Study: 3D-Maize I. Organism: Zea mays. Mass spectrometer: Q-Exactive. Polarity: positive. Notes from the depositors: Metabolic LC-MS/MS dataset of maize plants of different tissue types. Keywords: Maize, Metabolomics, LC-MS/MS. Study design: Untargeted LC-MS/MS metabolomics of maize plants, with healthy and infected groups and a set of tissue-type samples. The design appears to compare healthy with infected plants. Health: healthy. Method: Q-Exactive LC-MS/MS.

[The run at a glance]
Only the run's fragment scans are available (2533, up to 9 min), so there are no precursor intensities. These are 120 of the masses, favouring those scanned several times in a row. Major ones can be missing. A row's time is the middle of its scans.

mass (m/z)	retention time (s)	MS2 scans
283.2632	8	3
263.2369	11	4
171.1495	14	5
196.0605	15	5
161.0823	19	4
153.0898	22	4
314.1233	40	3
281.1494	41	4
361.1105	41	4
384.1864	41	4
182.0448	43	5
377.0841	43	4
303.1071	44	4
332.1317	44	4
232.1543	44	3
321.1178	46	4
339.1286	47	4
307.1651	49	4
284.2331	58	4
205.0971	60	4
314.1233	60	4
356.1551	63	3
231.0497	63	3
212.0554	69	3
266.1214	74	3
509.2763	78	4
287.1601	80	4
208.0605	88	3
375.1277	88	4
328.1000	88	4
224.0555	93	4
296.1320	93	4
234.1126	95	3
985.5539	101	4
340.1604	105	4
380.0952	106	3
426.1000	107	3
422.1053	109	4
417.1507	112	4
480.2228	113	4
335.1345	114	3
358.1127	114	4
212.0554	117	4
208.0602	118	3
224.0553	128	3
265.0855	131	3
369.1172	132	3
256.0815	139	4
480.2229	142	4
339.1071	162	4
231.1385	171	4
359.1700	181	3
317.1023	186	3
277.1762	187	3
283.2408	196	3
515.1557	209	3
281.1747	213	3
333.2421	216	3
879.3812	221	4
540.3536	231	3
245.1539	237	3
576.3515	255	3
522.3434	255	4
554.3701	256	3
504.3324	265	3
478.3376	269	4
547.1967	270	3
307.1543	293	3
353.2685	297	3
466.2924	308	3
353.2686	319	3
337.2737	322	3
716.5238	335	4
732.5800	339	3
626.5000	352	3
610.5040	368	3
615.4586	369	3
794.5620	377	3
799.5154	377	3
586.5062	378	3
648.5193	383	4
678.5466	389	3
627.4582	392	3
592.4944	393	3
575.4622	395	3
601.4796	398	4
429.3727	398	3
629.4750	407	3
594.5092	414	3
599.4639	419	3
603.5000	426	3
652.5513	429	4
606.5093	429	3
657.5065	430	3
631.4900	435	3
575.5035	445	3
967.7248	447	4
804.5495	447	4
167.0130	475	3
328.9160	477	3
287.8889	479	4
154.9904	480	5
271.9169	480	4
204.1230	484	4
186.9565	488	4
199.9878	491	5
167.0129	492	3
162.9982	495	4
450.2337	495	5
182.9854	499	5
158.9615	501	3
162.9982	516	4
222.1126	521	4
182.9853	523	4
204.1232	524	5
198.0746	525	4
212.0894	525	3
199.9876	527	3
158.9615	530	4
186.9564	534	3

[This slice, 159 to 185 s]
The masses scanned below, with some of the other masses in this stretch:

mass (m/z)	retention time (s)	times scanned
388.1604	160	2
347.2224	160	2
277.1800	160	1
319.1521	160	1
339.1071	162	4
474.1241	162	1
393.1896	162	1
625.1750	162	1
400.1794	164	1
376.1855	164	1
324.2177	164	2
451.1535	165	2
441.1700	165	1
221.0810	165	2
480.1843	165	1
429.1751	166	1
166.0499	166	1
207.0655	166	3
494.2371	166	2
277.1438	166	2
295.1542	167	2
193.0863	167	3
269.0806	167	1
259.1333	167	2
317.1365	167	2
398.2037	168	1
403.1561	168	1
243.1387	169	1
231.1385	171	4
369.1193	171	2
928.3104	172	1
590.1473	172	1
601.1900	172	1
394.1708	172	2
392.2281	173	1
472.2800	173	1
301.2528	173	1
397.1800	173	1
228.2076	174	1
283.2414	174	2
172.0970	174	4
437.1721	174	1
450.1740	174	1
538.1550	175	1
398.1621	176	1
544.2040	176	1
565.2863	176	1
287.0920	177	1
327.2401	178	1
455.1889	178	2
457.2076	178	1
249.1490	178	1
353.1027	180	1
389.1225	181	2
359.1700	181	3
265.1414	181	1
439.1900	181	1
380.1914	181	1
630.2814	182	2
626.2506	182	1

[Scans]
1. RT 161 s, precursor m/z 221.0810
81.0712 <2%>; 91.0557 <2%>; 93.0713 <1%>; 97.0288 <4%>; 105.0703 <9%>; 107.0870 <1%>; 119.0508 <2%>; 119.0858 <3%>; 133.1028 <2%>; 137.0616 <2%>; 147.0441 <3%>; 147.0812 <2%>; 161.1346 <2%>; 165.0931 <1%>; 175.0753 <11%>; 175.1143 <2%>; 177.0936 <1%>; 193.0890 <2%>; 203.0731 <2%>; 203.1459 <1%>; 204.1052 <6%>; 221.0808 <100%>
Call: Precursor loses CH2O2 to 175.0753, C2H2O3 to 147.0812. Ion formula probably C12H13O4+.

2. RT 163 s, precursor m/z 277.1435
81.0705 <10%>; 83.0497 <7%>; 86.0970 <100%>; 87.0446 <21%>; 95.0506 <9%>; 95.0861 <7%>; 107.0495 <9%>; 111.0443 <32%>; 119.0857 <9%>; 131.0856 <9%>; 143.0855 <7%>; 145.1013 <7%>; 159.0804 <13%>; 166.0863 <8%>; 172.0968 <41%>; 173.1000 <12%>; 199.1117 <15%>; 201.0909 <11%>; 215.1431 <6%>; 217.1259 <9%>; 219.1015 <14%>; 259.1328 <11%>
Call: Precursor loses H2O to 259.1328. Small ions: 119.0857 C9H11+, 111.0443 C6H7O2+, 87.0446 C4H7O2+, 86.0970 C5H12N+, 81.0705 C6H9+.

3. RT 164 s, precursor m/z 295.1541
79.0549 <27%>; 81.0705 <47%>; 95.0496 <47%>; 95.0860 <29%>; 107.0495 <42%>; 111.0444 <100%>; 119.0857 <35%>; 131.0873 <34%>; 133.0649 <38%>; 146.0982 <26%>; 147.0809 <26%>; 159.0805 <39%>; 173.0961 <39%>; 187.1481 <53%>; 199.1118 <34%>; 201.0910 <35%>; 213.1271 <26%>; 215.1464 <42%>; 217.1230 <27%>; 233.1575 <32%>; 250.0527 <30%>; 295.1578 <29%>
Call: Peaks explained: 187.1481 C14H19+, 173.0961 C12H13O+, 111.0444 C6H7O2+, 107.0495 C7H7O+, 95.0496 C6H7O+, 81.0705 C6H9+. Tentatively CC(=O)CCCC=CC1CC(=O)CC1C(O)C=CC(=O)O (C16H22O5, [M+H]+). Estimated probability 0.51.
Ranked candidates for C16H22O5 [M+H]+: CC(=O)CCCC=CC1CC(=O)CC1C(O)C=CC(=O)O, p=51%; not listed, p=49%

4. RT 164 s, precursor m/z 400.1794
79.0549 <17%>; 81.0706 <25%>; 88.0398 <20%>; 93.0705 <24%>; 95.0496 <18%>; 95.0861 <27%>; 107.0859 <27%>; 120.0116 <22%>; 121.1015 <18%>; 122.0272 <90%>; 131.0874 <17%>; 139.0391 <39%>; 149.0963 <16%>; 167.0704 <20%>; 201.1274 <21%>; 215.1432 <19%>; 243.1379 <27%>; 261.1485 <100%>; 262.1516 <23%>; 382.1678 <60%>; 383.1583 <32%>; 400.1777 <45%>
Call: Peaks explained: 382.1678 C19H28NO5S+, 261.1485 C16H21O3+, 139.0391 C7H7O3+, 122.0272 C3H8NO2S+, 107.0859 C8H11+, 95.0861 C7H11+. Ion C19H30NO6S+, likely [M+H]+ of C19H29NO6S; structure open. Estimated probability 0.77.
Ranked candidates for C19H29NO6S [M+H]+: CC1CCCC=CC2CC(=O)CC2C(O)C(SCC(N)C(=O)O)CC(=O)O1 (in silico), p=11%; CC1(C)C(O)CCC2(C)C1CC(=O)CC21OC(=O)CC1SCC(N)C(=O)O (in silico), p=4%; not listed, p=85%

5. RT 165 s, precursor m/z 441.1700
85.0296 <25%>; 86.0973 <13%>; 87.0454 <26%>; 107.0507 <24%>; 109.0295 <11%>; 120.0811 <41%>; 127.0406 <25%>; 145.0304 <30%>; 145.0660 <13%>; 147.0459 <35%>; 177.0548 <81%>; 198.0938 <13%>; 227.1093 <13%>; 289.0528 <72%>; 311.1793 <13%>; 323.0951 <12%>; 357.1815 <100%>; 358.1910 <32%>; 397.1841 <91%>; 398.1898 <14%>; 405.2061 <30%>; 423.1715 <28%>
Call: Small ions: 120.0811 C8H10N+, 109.0295 C6H5O2+, 86.0973 C5H12N+.

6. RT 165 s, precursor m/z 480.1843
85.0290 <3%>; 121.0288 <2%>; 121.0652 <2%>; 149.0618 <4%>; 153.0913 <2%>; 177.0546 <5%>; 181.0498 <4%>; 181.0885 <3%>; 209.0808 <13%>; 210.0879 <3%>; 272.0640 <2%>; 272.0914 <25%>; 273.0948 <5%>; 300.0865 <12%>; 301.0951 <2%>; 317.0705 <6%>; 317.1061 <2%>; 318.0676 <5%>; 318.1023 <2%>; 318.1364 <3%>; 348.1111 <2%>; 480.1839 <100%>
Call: Ion C21H31NNaO10+, likely [M+Na]+ of C21H31NO10; structure open. This ion alone may not settle the call. Estimated probability 0.87.

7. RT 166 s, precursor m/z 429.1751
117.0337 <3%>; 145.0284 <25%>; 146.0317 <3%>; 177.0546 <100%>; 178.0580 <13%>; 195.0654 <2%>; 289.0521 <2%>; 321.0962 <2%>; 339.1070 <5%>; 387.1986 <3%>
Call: Ion C20H29O10+, likely [M+H]+ of C20H28O10; structure open. Estimated probability 0.98.

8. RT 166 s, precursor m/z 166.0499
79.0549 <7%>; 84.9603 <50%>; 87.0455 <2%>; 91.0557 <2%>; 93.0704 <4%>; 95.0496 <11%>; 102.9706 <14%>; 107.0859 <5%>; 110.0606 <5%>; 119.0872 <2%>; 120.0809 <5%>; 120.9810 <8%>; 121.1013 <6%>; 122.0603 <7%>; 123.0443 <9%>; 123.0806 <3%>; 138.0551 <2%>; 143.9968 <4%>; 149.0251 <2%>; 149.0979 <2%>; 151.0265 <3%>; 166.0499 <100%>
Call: Likely calcium adduct ion: CaC2H12N3O3+. Estimated probability 0.59.

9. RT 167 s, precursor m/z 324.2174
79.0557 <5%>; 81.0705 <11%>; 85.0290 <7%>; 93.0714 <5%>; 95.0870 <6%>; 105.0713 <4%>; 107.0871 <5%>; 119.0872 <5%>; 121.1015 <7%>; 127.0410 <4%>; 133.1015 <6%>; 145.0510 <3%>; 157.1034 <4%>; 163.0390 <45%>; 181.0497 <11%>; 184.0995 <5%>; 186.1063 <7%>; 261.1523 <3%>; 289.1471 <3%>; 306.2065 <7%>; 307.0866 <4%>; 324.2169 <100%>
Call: Precursor loses H2O to 306.2065. Small ions: 133.1015 C10H13+, 121.1015 C9H13+, 85.0290 C4H5O2+, 81.0705 C6H9+. Tentative formulas, best first: C18H30NO4+, score 0.87. If right, neutral C18H29NO4, [M+H]+.

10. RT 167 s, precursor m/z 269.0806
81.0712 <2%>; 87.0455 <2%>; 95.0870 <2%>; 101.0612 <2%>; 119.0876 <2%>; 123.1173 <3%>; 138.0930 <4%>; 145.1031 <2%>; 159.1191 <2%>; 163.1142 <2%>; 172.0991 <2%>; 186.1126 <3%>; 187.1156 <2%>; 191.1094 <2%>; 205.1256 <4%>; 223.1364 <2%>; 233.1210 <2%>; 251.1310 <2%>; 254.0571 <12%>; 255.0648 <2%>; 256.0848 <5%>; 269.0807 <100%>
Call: Ion formula probably C16H13O4+.

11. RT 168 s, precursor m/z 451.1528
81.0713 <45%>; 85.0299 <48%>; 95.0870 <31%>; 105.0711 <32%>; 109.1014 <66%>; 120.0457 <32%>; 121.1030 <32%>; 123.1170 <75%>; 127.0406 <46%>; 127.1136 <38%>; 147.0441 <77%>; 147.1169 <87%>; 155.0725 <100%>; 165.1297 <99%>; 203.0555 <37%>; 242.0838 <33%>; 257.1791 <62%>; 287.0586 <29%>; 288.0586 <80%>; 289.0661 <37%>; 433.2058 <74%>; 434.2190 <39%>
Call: Small ions: 147.1169 C11H15+, 123.1170 C9H15+, 109.1014 C8H13+.

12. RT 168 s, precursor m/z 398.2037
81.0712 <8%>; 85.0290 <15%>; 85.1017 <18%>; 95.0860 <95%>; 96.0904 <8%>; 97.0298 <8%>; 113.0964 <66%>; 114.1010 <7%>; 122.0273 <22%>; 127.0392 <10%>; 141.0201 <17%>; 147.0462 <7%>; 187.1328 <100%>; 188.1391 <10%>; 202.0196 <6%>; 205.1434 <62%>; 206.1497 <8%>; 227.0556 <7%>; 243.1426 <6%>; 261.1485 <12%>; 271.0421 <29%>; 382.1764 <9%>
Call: Ion C16H32NO10+, likely [M+NH4]+ of C16H28O10; structure open. Estimated probability 0.95. Class: Fatty Acyls.

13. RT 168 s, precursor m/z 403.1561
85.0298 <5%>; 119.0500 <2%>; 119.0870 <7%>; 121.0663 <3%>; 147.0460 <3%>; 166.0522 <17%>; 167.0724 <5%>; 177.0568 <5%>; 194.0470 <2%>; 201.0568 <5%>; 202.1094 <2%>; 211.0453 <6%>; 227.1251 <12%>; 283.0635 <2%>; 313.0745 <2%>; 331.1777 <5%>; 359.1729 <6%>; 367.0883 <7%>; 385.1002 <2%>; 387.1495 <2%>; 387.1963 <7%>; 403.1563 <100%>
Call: Precursor loses C6H8O6 to 227.1251. Composition C16H28NaO10+; not identified further. This ion alone may not settle the call.

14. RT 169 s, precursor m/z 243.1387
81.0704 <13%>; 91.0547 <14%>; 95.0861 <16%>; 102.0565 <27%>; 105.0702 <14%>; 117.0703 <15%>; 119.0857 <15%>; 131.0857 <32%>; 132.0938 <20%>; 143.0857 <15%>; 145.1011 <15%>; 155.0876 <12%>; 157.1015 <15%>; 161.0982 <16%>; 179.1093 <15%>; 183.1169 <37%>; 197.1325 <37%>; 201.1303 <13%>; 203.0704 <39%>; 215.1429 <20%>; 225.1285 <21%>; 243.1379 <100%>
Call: Precursor loses H2O to 225.1285. Assigned ions: 225.1285 C16H17O+, 215.1429 C15H19O+, 197.1325 C15H17+, 183.1169 C14H15+, 131.0857 C10H11+, 95.0861 C7H11+. Ion formula probably C16H19O2+. Estimated probability 0.82.

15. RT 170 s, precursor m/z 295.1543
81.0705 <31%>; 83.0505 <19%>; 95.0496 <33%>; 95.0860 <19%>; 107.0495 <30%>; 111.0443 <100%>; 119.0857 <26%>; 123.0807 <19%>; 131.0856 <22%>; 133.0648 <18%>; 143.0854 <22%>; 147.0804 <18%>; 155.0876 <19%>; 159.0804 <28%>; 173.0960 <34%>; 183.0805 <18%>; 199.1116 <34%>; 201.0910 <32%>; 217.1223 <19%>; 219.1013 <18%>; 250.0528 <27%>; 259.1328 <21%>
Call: Formula C16H22O5, ion [M+H]+. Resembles 4-hydroxy-4-[(1S,2R)-4-oxo-2-[(E)-6-oxohept-1-enyl]cyclopentyl]but-2-enoic acid (CC(=O)CCCC=CC1CC(=O)CC1C(O)C=CC(=O)O) but not peak for peak; possibly an isomer. (Fatty Acyls)

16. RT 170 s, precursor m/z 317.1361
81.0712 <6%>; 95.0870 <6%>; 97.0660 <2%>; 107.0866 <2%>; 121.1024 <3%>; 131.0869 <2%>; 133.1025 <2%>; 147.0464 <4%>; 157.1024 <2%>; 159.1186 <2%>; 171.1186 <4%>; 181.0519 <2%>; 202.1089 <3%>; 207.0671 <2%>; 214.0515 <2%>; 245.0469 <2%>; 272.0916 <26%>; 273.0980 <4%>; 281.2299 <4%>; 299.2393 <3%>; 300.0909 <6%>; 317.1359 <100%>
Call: Elutes with scan 3, and the two masses fit one molecule, C16H22O5, as [M+H]+ there and [M+Na]+ here. So this ion is probably C16H22NaO5+.

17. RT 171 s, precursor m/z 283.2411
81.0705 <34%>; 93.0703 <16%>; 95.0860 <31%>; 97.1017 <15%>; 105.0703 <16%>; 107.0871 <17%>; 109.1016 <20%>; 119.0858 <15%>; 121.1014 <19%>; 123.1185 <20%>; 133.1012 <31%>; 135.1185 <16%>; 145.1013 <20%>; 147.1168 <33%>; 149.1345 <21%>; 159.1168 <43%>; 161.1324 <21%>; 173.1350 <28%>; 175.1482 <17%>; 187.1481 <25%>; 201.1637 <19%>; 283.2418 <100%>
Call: Composition C21H31+; not identified further. Estimated probability 0.95.
Ranked candidates for C21H34O2 [M+H-2H2O]+: C=CC1CCC2C3C(O)CC4CC(O)CCC4(C)C3CCC12C, p=12%; C=CC1CCC2C3CCC4CC(O)CCC4(C)C3CC(O)C12C, p=9%; not listed, p=79%

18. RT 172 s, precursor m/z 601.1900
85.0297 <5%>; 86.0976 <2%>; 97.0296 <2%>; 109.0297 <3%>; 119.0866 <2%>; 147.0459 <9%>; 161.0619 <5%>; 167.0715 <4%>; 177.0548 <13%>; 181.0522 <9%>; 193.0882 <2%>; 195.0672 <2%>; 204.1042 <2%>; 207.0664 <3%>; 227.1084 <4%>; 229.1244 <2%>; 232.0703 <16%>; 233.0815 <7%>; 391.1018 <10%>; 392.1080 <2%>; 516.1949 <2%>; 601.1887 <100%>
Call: Small ions: 167.0715 C9H11O3+, 119.0866 C9H11+.

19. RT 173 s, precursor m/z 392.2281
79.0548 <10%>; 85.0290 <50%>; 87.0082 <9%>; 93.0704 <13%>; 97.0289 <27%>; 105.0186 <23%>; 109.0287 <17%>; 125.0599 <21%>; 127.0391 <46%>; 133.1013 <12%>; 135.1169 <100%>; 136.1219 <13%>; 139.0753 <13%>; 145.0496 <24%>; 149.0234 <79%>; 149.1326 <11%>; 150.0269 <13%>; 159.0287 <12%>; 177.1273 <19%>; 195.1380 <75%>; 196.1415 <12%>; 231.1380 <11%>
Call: Assigned ions: 195.1380 C12H19O2+, 149.0234 C8H5O3+, 135.1169 C10H15+, 85.0290 C4H5O2+. [M+NH4]+ of C18H30O8; probably CCC=CCC1C(CC(=O)O)CCC1OC1OC(CO)C(O)C(O)C1O or a near isomer. Estimated probability 0.71. Class: Fatty Acyls.
Ranked candidates for C18H30O8 [M+NH4]+: CCC=CCC1C(CC(=O)O)CCC1OC1OC(CO)C(O)C(O)C1O, p=35%; CCC=CCC1CCC(OC2OC(CO)C(O)C(O)C2O)C1CC(=O)O, p=6%; not listed, p=59%

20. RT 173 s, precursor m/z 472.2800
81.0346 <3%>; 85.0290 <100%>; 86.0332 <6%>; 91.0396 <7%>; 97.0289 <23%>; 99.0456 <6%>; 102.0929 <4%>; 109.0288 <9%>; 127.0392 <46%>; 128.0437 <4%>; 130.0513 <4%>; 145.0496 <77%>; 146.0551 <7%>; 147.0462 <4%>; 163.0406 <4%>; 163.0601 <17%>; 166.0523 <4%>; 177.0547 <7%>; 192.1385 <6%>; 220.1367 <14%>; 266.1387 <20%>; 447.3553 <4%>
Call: Small ions: 109.0288 C6H5O2+, 97.0289 C5H5O2+, 91.0396 C3H7O3+, 85.0290 C4H5O2+.

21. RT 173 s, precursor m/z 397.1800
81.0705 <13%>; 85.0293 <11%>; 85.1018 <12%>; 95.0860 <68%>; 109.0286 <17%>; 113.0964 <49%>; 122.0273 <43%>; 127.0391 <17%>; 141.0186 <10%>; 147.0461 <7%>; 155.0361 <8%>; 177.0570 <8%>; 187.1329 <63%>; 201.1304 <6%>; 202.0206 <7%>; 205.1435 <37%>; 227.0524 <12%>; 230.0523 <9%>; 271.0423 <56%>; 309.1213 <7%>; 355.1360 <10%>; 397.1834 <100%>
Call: Small ions: 113.0964 C7H13O+, 109.0286 C6H5O2+, 95.0860 C7H11+, 85.1018 C6H13+, 81.0705 C6H9+.

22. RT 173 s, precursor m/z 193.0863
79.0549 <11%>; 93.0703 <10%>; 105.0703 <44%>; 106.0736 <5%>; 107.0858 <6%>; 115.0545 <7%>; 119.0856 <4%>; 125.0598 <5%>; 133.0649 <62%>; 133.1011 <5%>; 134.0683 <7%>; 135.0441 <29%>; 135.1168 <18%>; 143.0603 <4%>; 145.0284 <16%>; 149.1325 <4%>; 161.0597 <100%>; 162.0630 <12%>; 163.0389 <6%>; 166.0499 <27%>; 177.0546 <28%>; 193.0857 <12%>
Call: Composition C11H13O3+; not identified further. Estimated probability 1.00. Class: Phenols.

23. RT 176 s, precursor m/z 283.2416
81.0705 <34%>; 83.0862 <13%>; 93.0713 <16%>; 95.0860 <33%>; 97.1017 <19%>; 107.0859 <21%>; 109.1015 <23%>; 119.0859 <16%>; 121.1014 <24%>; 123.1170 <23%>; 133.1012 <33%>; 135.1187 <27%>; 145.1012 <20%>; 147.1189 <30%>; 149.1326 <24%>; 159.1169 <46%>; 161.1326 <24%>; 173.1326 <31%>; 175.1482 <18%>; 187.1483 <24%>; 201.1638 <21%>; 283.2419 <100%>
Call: Composition C21H31+; not identified further. Estimated probability 0.95.
Ranked candidates for C21H34O2 [M+H-2H2O]+: C=CC1CCC2C3C(O)CC4CC(O)CCC4(C)C3CCC12C, p=11%; C=CC1CCC2C3CCC4CC(O)CCC4(C)C3CC(O)C12C, p=9%; not listed, p=80%

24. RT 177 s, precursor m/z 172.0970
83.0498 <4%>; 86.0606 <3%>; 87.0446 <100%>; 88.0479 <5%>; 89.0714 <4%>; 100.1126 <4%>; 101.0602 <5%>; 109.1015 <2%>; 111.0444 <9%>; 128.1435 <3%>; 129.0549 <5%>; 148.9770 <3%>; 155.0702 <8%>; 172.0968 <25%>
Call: Peaks explained: 111.0444 C6H7O2+, 87.0446 C4H7O2+. Composition C8H14NO3+; not identified further. Estimated probability 0.99.

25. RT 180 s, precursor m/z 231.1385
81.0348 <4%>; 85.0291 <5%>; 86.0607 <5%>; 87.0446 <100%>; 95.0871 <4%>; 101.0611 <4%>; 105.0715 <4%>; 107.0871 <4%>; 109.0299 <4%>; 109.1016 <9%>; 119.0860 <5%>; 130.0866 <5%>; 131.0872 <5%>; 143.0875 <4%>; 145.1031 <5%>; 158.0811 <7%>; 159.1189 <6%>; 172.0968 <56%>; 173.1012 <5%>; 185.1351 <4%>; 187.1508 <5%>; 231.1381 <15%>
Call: Composition C15H19O2+; not identified further. May be an in-source fragment. Estimated probability 0.91.

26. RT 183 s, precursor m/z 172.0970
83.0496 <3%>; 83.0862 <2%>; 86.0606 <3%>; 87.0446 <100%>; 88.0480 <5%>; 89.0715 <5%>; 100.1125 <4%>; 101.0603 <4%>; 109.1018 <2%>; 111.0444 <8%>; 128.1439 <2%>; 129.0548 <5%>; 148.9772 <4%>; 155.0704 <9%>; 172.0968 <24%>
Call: Composition C8H14NO3+; not identified further. Estimated probability 0.99.

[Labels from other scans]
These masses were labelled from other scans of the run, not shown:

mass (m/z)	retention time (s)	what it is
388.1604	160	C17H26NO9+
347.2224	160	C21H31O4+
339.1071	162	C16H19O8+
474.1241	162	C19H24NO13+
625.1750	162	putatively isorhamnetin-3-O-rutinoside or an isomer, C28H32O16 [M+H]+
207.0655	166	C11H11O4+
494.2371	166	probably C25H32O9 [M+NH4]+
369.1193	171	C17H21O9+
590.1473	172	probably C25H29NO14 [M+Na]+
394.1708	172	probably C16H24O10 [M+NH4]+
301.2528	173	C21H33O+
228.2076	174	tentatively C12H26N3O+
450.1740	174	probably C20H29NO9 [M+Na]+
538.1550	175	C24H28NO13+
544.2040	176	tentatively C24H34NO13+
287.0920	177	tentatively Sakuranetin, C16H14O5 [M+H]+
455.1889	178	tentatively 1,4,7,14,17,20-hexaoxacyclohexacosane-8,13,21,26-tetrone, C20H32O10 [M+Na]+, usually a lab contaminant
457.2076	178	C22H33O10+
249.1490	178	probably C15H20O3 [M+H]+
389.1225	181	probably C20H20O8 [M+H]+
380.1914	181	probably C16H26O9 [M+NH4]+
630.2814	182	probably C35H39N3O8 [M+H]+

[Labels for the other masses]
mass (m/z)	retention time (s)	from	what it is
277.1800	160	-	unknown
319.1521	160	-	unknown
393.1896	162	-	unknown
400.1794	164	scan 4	probably C19H29NO6S [M+H]+
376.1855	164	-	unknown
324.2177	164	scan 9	unknown
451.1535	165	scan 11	unknown
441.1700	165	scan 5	unknown
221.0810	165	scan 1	tentatively C12H13O4+
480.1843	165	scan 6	probably C21H31NO10 [M+Na]+
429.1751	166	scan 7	probably C20H28O10 [M+H]+
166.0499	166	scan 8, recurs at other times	probably a calcium adduct ion (perhaps background, or a peak's tail)
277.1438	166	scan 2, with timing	probably [M+H-H2O]+ of the molecule that gives 295.1542 (tentatively CC(=O)CCCC=CC1CC(=O)CC1C(O)C=CC(=O)O)
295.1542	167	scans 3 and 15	tentatively CC(=O)CCCC=CC1CC(=O)CC1C(O)C=CC(=O)O, C16H22O5 [M+H]+
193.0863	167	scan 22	C11H13O3+
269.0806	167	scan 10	tentatively C16H13O4+
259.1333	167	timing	probably [M+H-2H2O]+ of the molecule that gives 295.1542 (tentatively CC(=O)CCCC=CC1CC(=O)CC1C(O)C=CC(=O)O)
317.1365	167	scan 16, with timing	probably [M+Na]+ of the molecule that gives 295.1542 (tentatively CC(=O)CCCC=CC1CC(=O)CC1C(O)C=CC(=O)O)
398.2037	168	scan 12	probably C16H28O10 [M+NH4]+
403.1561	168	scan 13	probably C16H28NaO10+
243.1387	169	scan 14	tentatively C16H19O2+
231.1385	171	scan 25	probably C15H19O2+
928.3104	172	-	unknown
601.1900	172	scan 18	unknown
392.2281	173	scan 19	likely CCC=CCC1C(CC(=O)O)CCC1OC1OC(CO)C(O)C(O)C1O or an isomer, C18H30O8 [M+NH4]+
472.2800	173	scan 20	unknown
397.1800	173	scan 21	unknown
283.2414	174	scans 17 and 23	C21H31+
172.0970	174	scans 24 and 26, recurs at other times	C8H14NO3+ (perhaps background, or a peak's tail)
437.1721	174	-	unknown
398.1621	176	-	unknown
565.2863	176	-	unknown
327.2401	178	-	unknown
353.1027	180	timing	probably [M+H-2H2O]+ of the molecule that gives 389.1225 (C20H20O8)
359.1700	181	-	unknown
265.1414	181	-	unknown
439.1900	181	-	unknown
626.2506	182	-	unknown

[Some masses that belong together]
- At 167 s, 4 masses probably come from one molecule, tentatively CC(=O)CCCC=CC1CC(=O)CC1C(O)C=CC(=O)O (C16H22O5): 295.1542 [M+H]+, 317.1365 [M+Na]+, 277.1438 [M+H-H2O]+ and 259.1333 [M+H-2H2O]+.
- At 181 s, 2 masses probably come from one molecule, C20H20O8: 389.1225 [M+H]+ and 353.1027 [M+H-2H2O]+.